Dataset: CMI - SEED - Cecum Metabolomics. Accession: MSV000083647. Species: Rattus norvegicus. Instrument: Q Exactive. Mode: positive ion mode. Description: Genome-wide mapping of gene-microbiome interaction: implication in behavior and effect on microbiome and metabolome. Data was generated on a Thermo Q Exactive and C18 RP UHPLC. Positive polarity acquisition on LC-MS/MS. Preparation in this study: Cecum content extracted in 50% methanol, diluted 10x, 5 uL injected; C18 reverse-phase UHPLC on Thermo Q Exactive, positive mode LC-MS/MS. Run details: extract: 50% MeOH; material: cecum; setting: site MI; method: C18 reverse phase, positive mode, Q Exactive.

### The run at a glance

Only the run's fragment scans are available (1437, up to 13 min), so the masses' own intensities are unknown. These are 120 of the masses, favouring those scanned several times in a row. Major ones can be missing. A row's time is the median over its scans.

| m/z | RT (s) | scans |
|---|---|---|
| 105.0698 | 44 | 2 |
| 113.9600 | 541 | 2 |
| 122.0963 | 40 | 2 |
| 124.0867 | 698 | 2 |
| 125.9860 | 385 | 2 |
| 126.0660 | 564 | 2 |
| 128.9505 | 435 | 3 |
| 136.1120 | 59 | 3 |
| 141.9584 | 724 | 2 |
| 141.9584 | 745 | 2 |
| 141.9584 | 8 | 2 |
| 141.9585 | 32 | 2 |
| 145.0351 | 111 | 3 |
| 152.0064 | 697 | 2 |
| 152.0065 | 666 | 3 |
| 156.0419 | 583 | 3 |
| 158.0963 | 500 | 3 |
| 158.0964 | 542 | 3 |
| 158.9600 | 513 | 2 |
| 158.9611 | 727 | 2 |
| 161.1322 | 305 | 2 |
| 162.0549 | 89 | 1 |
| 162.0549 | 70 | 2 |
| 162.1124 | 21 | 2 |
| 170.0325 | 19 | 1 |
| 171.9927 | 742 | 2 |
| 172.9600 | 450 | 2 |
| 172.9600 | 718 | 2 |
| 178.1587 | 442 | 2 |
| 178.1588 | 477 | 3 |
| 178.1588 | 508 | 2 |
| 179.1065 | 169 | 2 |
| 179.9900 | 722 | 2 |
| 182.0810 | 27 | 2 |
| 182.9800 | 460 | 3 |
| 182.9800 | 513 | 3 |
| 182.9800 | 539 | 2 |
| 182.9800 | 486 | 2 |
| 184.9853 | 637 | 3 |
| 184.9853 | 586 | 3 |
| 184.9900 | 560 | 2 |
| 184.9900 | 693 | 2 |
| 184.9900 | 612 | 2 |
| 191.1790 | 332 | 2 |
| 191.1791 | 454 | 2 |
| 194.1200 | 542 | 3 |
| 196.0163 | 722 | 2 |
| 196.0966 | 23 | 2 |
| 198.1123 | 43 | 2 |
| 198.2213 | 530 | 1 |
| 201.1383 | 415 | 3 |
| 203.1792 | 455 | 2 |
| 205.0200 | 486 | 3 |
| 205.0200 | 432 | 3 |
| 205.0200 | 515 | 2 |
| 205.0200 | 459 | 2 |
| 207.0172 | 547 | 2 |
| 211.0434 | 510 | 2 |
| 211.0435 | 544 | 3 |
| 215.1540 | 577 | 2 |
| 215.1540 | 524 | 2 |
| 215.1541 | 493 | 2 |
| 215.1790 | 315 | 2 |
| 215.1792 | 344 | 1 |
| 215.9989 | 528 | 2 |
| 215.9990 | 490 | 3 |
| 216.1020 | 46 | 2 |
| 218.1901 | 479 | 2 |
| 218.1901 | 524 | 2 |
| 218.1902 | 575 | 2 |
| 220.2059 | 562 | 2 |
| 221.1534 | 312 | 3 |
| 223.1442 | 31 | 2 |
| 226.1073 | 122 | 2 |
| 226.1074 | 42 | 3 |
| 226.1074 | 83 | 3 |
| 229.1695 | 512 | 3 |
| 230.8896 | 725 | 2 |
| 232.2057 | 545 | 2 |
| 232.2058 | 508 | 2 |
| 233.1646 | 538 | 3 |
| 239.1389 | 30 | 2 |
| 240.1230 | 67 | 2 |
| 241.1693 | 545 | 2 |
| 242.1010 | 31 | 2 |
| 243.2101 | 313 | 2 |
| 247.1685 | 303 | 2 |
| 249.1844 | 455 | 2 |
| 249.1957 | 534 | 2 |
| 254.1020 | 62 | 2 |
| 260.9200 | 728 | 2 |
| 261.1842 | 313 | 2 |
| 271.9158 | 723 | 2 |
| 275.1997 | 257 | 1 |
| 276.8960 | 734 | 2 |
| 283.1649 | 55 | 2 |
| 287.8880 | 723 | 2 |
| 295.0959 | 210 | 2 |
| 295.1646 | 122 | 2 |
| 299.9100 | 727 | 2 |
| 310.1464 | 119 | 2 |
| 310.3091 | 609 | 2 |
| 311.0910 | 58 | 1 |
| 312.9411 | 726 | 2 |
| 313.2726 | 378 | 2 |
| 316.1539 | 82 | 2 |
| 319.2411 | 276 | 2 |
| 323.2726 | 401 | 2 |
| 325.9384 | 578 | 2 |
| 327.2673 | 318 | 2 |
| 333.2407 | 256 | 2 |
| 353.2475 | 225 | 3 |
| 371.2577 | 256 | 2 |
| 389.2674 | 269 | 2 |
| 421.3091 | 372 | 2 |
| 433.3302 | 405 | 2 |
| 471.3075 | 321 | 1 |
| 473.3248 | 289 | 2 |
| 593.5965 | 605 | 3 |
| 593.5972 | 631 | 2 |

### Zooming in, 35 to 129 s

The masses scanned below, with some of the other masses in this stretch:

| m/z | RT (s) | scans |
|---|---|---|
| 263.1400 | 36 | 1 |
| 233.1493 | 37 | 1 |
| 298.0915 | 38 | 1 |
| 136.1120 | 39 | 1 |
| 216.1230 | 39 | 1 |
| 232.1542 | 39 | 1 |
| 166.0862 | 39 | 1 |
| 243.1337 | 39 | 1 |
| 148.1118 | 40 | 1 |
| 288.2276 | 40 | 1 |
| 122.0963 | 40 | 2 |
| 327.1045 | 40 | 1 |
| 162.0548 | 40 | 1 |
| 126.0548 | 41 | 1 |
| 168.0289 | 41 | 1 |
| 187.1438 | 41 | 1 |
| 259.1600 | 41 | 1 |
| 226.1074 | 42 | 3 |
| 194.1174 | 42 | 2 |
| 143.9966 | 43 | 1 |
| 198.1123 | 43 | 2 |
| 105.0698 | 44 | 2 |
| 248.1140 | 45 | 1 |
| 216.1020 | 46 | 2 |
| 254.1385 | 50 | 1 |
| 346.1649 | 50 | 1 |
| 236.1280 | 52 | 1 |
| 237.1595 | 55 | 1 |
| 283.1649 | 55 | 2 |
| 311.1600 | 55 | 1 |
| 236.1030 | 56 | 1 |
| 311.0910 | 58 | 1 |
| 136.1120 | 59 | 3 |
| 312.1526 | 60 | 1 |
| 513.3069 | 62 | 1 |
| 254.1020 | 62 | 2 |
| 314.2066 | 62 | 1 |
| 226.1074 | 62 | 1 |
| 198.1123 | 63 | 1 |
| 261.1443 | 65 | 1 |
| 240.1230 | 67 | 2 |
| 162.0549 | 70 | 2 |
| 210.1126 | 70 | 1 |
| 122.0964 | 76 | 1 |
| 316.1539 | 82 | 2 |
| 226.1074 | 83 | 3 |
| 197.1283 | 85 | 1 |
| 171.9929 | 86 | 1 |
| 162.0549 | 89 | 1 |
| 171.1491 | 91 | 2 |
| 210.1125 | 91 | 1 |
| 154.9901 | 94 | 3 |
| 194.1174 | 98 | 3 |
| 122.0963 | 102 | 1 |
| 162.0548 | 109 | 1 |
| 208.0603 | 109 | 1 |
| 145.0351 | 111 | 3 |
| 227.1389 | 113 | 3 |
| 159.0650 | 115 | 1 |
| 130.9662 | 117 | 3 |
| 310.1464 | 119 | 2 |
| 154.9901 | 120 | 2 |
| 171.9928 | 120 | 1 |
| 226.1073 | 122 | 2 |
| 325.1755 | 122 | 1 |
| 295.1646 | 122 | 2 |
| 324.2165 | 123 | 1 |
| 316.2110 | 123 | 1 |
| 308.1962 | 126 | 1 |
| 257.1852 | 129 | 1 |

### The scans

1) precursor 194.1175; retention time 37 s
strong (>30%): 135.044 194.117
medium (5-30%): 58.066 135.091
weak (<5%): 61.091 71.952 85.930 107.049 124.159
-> Tentatively (4-carboxyphenyl)methyl-trimethylazanium, C[N+](C)(C)Cc1ccc(C(=O)O)cc1 (C11H16NO2, [M]+). (p = 0.56).
Chance of each structure for C11H16NO2 [M]+:
  (4-carboxyphenyl)methyl-trimethylazanium, C[N+](C)(C)Cc1ccc(C(=O)O)cc1, p=0.56
  (3-carboxyphenyl)methyl-trimethylazanium, C[N+](C)(C)Cc1cccc(C(=O)O)c1, p=0.06
  none of these, p=0.38
Peak formulas, by exact mass:
  194.117: C11H16NO2+ (precursor)
  135.044: C8H7O2+ (loss of C3H9N)
  107.049: C7H7O+ (loss of C4H9NO)
  58.066: C3H8N+

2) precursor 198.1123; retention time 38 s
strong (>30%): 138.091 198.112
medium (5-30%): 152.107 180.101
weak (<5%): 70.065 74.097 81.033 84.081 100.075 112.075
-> The ion is C10H16NO3+. (p = 1.00).
Peak formulas, by exact mass:
  198.112: C10H16NO3+ (precursor)
  180.101: C10H14NO2+ (loss of H2O)
  152.107: C9H14NO+ (loss of CH2O2)
  138.091: C8H12NO+ (loss of C2H4O2)
  112.075: C6H10NO+ (loss of C4H6O2)
  100.075: C5H10NO+ (loss of C5H6O2)
  84.081: C5H10N+
  81.033: C5H5O+
  74.097: C4H12N+

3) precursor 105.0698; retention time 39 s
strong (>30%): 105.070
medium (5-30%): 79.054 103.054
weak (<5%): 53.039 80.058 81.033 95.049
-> The ion is C8H9+. (p = 1.00).
Peak formulas, by exact mass:
  105.070: C8H9+ (precursor)
  79.054: C6H7+ (loss of C2H2)
  53.039: C4H5+ (loss of C4H4)

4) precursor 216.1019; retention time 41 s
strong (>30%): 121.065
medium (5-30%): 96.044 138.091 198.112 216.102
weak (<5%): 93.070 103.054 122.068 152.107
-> Tentative composition C13H14NO2+. (p = 0.88).
Peak formulas, by exact mass:
  216.102: C13H14NO2+ (precursor)
  121.065: C8H9O+ (loss of C5H5NO)
  96.044: C5H6NO+

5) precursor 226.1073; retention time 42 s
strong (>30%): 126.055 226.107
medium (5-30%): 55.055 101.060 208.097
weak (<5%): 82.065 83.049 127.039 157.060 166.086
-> Ion C11H16NO4+, likely [M+H]+ of C11H15NO4; structure open. (p = 0.95).
Chance of each structure for C11H15NO4 [M+H]+:
  5-(3-hydroxy-2-methyl-4-oxo-1-pyridinyl)pentanoic acid, Cc1c(O)c(=O)ccn1CCCCC(=O)O, p=0.17
  Cc1cc(O)cc(=O)n1CCCCC(=O)O (in silico), p=0.06
  none of these, p=0.77
Peak formulas, by exact mass:
  226.107: C11H16NO4+ (precursor)
  208.097: C11H14NO3+ (loss of H2O)
  166.086: C9H12NO2+ (loss of C2H4O2)
  127.039: C6H7O3+ (loss of C5H9NO)
  126.055: C6H8NO2+
  101.060: C5H9O2+
  83.049: C5H7O+
  82.065: C5H8N+
  55.055: C4H7+

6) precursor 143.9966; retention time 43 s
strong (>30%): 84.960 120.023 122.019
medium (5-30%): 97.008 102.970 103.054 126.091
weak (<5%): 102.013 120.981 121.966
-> Likely inorganic or metal-containing ion. This scan alone may not settle the call. (p = 0.78)

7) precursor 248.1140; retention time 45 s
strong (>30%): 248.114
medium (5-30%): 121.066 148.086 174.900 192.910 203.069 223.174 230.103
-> Ion C11H14N5O2+, likely [M+H]+ of C11H13N5O2; structure open. This scan alone may not settle the call. (p = 0.71).
Peak formulas, by exact mass:
  248.114: C11H14N5O2+ (precursor)
  230.103: C11H12N5O+ (loss of H2O)
  203.069: C10H9N3O2+•
  148.086: C8H10N3+

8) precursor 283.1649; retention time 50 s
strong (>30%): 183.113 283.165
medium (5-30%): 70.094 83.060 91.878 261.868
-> Tentative composition C14H23N2O4+. This scan alone may not settle the call. (p = 0.78).
Peak formulas, by exact mass:
  283.165: C14H23N2O4+ (precursor)
  183.113: C9H15N2O2+
  83.060: C4H7N2+

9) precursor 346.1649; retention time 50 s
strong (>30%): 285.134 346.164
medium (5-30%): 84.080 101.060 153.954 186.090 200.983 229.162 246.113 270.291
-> Tentative composition C19H24NO5+. This scan alone may not settle the call. (p = 0.79).
Peak formulas, by exact mass:
  346.164: C19H24NO5+ (precursor)
  285.134: C17H19NO3+•
  246.113: C14H16NO3+
  101.060: C5H9O2+
  84.080: C5H10N+

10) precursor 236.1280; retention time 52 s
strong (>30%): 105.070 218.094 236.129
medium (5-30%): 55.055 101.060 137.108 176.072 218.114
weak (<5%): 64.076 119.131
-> The ion is C13H18NO3+. (p = 0.99).
Peak formulas, by exact mass:
  236.129: C13H18NO3+ (precursor)
  218.094: C13H14O3+•
  105.070: C8H9+
  101.060: C5H9O2+
  55.055: C4H7+

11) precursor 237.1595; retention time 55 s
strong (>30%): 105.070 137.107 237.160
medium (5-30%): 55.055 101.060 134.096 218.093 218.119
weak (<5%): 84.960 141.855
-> The ion is C13H21N2O2+. This scan alone may not settle the call. (p = 0.96).
Peak formulas, by exact mass:
  237.160: C13H21N2O2+ (precursor)
  137.107: C8H13N2+
  134.096: C9H12N+
  105.070: C8H9+
  101.060: C5H9O2+
  55.055: C4H7+

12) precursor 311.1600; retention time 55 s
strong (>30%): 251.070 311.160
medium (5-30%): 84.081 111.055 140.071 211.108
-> The ion is C15H23N2O5+. This scan alone may not settle the call. Some main peaks are unassigned, so the spectrum may be mixed.

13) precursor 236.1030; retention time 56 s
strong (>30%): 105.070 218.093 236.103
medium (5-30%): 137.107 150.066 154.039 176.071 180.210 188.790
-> Ion C11H14N3O3+, likely [M+H]+ of C11H13N3O3; structure open. (p = 0.85).
Peak formulas, by exact mass:
  236.103: C11H14N3O3+ (precursor)
  218.093: C11H12N3O2+ (loss of H2O)
  176.071: C10H10NO2+ (loss of CH4N2O)
  150.066: C7H8N3O+ (loss of C4H6O2)
  137.107: C8H13N2+ (loss of C3HNO3)
  105.070: C8H9+

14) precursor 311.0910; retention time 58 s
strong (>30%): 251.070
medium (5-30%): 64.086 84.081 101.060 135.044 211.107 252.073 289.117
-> Ion C18H15O5+, likely [M+H]+ of C18H14O5; structure open. (p = 0.93).
Peak formulas, by exact mass:
  251.070: C16H11O3+ (loss of C2H4O2)
  135.044: C8H7O2+

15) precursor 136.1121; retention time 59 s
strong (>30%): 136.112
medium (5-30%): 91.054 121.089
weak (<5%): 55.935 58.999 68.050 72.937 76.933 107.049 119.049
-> The ion is C9H14N+. (p = 1.00).
Peak formulas, by exact mass:
  136.112: C9H14N+ (precursor)
  121.089: C8H11N+•
  91.054: C7H7+ (loss of C2H7N)
  68.050: C4H6N+ (loss of C5H8)

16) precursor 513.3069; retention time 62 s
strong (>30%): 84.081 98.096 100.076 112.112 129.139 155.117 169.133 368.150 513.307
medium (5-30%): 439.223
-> Low-mass fragments fit 169.133 C9H17N2O+, 129.139 C7H17N2+, 112.112 C7H14N+, 100.076 C5H10NO+, 98.096 C6H12N+, 84.081 C5H10N+. Ranked ion formulas (unconfirmed): C28H41N4O5+ 0.10. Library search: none.

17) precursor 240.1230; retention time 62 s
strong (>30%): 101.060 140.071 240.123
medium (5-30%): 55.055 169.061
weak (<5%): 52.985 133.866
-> The ion is C12H18NO4+. (p = 0.99).
Chance of each structure for C12H17NO4 [M+H]+:
  CCc1c(O)c(=O)ccn1CCCCC(=O)O (in silico), p=0.17
  none of these, p=0.83
Peak formulas, by exact mass:
  240.123: C12H18NO4+ (precursor)
  140.071: C7H10NO2+
  101.060: C5H9O2+
  55.055: C4H7+

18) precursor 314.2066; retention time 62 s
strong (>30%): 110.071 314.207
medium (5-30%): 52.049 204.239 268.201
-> Tentative composition C15H28N3O4+. (p = 0.88).
Peak formulas, by exact mass:
  314.207: C15H28N3O4+ (precursor)
  268.201: C14H26N3O2+ (loss of CH2O2)
  110.071: C5H8N3+

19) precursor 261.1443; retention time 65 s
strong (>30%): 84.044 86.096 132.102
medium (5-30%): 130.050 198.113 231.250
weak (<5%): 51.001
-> Neutral formula C11H20N2O5 ([M+H]+); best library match gamma-Glutamylleucine, SMILES CC(C)CC(N=C(O)CCC(N)C(=O)O)C(=O)O. Isomers are not excluded.
Peak formulas, by exact mass:
  198.113: C10H16NO3+ (loss of CH5NO2)
  132.102: C6H14NO2+
  130.050: C5H8NO3+
  86.096: C5H12N+
  84.044: C4H6NO+

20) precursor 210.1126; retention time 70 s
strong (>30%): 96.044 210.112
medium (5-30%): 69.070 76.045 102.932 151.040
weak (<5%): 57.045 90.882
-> The ion is C11H16NO3+. (p = 0.99).
Chance of each structure for C11H15NO3 [M+H]+:
  6-(4-oxo-1-pyridinyl)hexanoic acid, O=C(O)CCCCCn1ccc(=O)cc1, p=0.10
  6-pyridin-3-yloxyhexanoic acid, O=C(O)CCCCCOc1cccnc1, p=0.07
  none of these, p=0.83
Peak formulas, by exact mass:
  210.112: C11H16NO3+ (precursor)
  151.040: C8H7O3+ (loss of C3H9N)
  96.044: C5H6NO+
  69.070: C5H9+

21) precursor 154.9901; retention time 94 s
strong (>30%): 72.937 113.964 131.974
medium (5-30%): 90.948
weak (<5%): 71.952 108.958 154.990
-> Likely inorganic or metal-containing ion. (p = 0.80)

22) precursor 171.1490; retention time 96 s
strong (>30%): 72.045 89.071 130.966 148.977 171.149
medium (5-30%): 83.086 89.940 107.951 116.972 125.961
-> Tentative composition C9H19N2O+. Some main peaks are unassigned, so the spectrum may be mixed.

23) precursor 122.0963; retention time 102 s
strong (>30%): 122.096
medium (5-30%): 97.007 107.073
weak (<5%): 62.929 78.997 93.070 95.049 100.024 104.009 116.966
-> Tentative composition C8H12N+.

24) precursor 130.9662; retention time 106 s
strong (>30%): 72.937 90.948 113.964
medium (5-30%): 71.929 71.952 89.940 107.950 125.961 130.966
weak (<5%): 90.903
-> Likely inorganic or metal-containing ion. (p = 0.80)

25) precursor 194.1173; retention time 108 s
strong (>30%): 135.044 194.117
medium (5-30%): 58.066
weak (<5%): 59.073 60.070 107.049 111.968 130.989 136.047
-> Tentatively (4-carboxyphenyl)methyl-trimethylazanium, C[N+](C)(C)Cc1ccc(C(=O)O)cc1 (C11H16NO2, [M]+). (p = 0.58).
Chance of each structure for C11H16NO2 [M]+:
  (4-carboxyphenyl)methyl-trimethylazanium, C[N+](C)(C)Cc1ccc(C(=O)O)cc1, p=0.58
  (3-carboxyphenyl)methyl-trimethylazanium, C[N+](C)(C)Cc1cccc(C(=O)O)c1, p=0.06
  none of these, p=0.36
Peak formulas, by exact mass:
  194.117: C11H16NO2+ (precursor)
  135.044: C8H7O2+ (loss of C3H9N)
  107.049: C7H7O+ (loss of C4H9NO)
  58.066: C3H8N+

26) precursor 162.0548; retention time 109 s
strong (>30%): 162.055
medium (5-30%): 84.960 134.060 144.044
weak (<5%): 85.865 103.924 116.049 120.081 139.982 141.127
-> Tentative composition C9H8NO2+.

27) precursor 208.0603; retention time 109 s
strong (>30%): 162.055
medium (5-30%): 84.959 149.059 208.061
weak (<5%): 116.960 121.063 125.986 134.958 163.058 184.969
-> Ion C10H10NO4+, likely [M+H]+ of C10H9NO4; structure open. (p = 0.91).
Peak formulas, by exact mass:
  208.061: C10H10NO4+ (precursor)
  162.055: C9H8NO2+ (loss of CH2O2)
  149.059: C9H9O2+ (loss of CHNO2)

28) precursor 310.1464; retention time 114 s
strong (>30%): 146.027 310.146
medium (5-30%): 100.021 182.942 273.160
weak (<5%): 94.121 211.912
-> Tentative composition C16H24NO3S+. This scan alone may not settle the call. (p = 0.80).
Chance of each structure for C16H23NO3S [M+H]+:
  CCC(C)(C)c1ccc(OCC2NC(C(=O)O)CS2)cc1, p=0.19
  Cc1ccc(C(C)(C)C)c(OCC2NC(C(=O)O)CS2)c1, p=0.08
  none of these, p=0.73
Peak formulas, by exact mass:
  310.146: C16H24NO3S+ (precursor)
  146.027: C5H8NO2S+
  100.021: C4H6NS+

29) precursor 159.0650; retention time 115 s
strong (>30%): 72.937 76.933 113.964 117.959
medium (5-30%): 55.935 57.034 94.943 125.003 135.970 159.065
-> Tentative composition C7H11O4+. The call may need more than this one scan. Some main peaks are unassigned, so the spectrum may be mixed.

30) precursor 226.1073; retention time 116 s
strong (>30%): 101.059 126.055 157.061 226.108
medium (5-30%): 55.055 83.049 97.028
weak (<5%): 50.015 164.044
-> Tentative composition C11H16NO4+. (p = 0.63).
Chance of each structure for C11H15NO4 [M+H]+:
  5-(3-hydroxy-2-methyl-4-oxo-1-pyridinyl)pentanoic acid, Cc1c(O)c(=O)ccn1CCCCC(=O)O, p=0.35
  none of these, p=0.65
Peak formulas, by exact mass:
  226.108: C11H16NO4+ (precursor)
  126.055: C6H8NO2+
  101.059: C5H9O2+
  97.028: C5H5O2+
  83.049: C5H7O+
  55.055: C4H7+

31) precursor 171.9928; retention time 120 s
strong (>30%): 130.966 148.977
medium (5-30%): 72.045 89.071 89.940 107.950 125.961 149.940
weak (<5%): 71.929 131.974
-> Likely inorganic or metal-containing ion. (p = 0.80)

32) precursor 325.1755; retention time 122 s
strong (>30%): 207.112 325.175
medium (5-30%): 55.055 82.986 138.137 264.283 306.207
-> Tentative composition C16H25N2O5+. This scan alone may not settle the call. (p = 0.74).
Chance of each structure for C16H24N2O5 [M+H]+:
  COc1ccnc(N(CCCCC(=O)O)C(=O)OC(C)(C)C)c1, p=0.15
  none of these, p=0.85
Peak formulas, by exact mass:
  325.175: C16H25N2O5+ (precursor)
  207.112: C11H15N2O2+
  55.055: C4H7+

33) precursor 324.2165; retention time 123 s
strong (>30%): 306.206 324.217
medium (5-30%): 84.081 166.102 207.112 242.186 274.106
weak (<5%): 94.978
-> Tentative composition C18H30NO4+. This scan alone may not settle the call.

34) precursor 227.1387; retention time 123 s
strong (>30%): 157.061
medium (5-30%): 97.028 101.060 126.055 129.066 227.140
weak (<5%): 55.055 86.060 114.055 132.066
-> Tentatively pentobarbital, CCCC(C)C1(CC)C(=O)NC(=O)NC1=O (C11H18N2O3, [M+H]+). (p = 0.62).
Chance of each structure for C11H18N2O3 [M+H]+:
  pentobarbital, CCCC(C)C1(CC)C(=O)NC(=O)NC1=O, p=0.62
  Amobarbital, CCC1(CCC(C)C)C(=O)N=C(O)NC1=O, p=0.14
  5-ethyl-5-pentan-3-yl-1,3-diazinane-2,4,6-trione, CCC(CC)C1(CC)C(=O)NC(=O)NC1=O, p=0.08
  none of these, p=0.16
Peak formulas, by exact mass:
  227.140: C11H19N2O3+ (precursor)
  157.061: C6H9N2O3+ (loss of C5H10)
  132.066: C5H10NO3+ (loss of C6H9N)
  129.066: C5H9N2O2+ (loss of C6H10O)
  126.055: C6H8NO2+
  101.060: C5H9O2+
  97.028: C5H5O2+
  55.055: C4H7+

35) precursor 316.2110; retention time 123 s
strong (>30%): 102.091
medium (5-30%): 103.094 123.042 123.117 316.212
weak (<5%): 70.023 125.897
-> Ion C16H30NO5+, likely [M+H]+ of C16H29NO5; structure open. (p = 0.89). Class: Fatty Acyls.
Chance of each structure for C16H29NO5 [M+H]+:
  COC(=O)CCC(=O)OCCN1C(C)(C)CC(O)CC1(C)C, p=0.11
  CC1(C)CC(OC(=O)CCCC(=O)O)CC(C)(C)N1CCO (in silico), p=0.03
  COC(=O)CCC(=O)OC1CC(C)(C)N(CCO)C(C)(C)C1 (in silico), p=0.03
  none of these, p=0.83
Peak formulas, by exact mass:
  316.212: C16H30NO5+ (precursor)
  123.117: C9H15+
  102.091: C5H12NO+

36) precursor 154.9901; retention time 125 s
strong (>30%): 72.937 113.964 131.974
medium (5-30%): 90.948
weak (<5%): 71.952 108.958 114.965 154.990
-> Likely inorganic or metal-containing ion. (p = 0.80)

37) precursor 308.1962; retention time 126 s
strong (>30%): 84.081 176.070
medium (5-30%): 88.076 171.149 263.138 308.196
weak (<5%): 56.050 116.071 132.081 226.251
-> The ion is C16H26N3O3+. (p = 0.98).
Peak formulas, by exact mass:
  308.196: C16H26N3O3+ (precursor)
  263.138: C14H19N2O3+ (loss of C2H7N)
  176.070: C10H10NO2+
  171.149: C9H19N2O+
  88.076: C4H10NO+
  84.081: C5H10N+

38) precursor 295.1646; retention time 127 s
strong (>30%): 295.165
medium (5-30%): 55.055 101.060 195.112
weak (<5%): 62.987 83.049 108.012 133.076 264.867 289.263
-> The ion is C15H23N2O4+. (p = 1.00).
Peak formulas, by exact mass:
  295.165: C15H23N2O4+ (precursor)
  195.112: C10H15N2O2+
  133.076: C8H9N2+
  101.060: C5H9O2+
  83.049: C5H7O+
  55.055: C4H7+

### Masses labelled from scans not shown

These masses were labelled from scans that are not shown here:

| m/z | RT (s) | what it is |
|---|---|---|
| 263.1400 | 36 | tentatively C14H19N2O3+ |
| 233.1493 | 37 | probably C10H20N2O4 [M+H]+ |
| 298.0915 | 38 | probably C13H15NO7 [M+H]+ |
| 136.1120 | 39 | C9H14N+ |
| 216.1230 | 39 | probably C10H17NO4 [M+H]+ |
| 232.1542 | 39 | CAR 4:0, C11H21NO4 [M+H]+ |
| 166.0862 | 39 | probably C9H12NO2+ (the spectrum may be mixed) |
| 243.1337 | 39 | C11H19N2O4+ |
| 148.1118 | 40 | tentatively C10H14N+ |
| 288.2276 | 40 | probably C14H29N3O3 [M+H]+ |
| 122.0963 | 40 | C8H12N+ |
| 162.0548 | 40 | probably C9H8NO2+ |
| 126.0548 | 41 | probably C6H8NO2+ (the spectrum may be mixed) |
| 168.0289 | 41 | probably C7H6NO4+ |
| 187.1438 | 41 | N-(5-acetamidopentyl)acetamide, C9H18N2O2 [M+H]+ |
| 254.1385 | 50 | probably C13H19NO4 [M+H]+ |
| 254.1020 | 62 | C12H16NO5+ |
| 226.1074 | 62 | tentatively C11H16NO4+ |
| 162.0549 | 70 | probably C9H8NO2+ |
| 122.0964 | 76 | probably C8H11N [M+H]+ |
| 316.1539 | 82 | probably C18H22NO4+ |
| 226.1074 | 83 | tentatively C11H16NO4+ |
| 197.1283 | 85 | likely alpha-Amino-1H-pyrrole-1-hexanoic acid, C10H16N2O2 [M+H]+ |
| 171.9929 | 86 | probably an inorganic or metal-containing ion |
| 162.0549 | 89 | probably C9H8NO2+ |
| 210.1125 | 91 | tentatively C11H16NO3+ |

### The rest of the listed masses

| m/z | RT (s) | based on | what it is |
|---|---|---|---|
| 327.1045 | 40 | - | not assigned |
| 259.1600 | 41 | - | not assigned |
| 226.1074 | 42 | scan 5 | probably C11H15NO4 [M+H]+ |
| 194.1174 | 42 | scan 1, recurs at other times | tentatively (4-carboxyphenyl)methyl-trimethylazanium, C11H16NO2 [M]+, usually a lab contaminant (perhaps background, or a peak's tail) |
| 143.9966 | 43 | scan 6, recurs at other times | probably an inorganic or metal-containing ion (perhaps background, or a peak's tail) |
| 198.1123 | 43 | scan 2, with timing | probably [M+H-H2O]+ of the molecule that gives 216.1230 (C10H17NO4) |
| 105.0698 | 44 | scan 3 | C8H9+ |
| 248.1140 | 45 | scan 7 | probably C11H13N5O2 [M+H]+ |
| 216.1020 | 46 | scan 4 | tentatively C13H14NO2+ |
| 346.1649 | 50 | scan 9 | tentatively C19H24NO5+ |
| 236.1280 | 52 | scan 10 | C13H18NO3+ |
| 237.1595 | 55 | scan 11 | probably C13H21N2O2+ |
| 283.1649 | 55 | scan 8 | tentatively C14H23N2O4+ |
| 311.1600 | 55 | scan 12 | probably C15H23N2O5+ (the spectrum may be mixed) |
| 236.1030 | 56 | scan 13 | probably C11H13N3O3 [M+H]+ |
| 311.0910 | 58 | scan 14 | probably C18H14O5 [M+H]+ |
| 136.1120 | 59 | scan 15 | C9H14N+ |
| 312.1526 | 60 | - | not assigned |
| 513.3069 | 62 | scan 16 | not assigned |
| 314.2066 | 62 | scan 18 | tentatively C15H28N3O4+ |
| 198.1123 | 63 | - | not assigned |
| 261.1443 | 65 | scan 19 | putatively gamma-Glutamylleucine or an isomer, C11H20N2O5 [M+H]+ |
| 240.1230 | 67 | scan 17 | C12H18NO4+ |
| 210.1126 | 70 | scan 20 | C11H16NO3+ |
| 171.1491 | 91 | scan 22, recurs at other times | tentatively C9H19N2O+ (the spectrum may be mixed) (perhaps background, or a peak's tail) |
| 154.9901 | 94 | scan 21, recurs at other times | probably an inorganic or metal-containing ion (perhaps background, or a peak's tail) |
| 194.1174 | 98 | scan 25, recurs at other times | tentatively (4-carboxyphenyl)methyl-trimethylazanium, C11H16NO2 [M]+, usually a lab contaminant (perhaps background, or a peak's tail) |
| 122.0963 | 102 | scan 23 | tentatively C8H12N+ |
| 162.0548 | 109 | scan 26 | tentatively C9H8NO2+ |
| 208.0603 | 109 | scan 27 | probably C10H9NO4 [M+H]+ |
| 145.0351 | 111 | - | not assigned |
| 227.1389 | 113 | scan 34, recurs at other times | tentatively pentobarbital, C11H18N2O3 [M+H]+ (perhaps background, or a peak's tail) |
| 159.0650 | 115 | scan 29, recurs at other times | tentatively C7H11O4+ (the spectrum may be mixed) (perhaps background, or a peak's tail) |
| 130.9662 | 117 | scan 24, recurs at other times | probably an inorganic or metal-containing ion (perhaps background, or a peak's tail) |
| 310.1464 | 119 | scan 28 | tentatively C16H24NO3S+ |
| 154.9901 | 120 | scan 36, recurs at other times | probably an inorganic or metal-containing ion (perhaps background, or a peak's tail) |
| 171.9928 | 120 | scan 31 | probably an inorganic or metal-containing ion |
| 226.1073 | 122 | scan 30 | tentatively C11H16NO4+ |
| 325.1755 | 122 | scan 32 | tentatively C16H25N2O5+ |
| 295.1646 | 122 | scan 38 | C15H23N2O4+ |
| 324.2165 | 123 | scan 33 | tentatively C18H30NO4+ |
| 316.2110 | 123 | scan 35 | probably C16H29NO5 [M+H]+ |
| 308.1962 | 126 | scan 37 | C16H26N3O3+ |
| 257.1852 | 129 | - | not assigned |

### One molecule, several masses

- At 39 s, 2 masses probably come from one molecule, C10H17NO4: 216.1230 [M+H]+ and 198.1123 [M+H-H2O]+.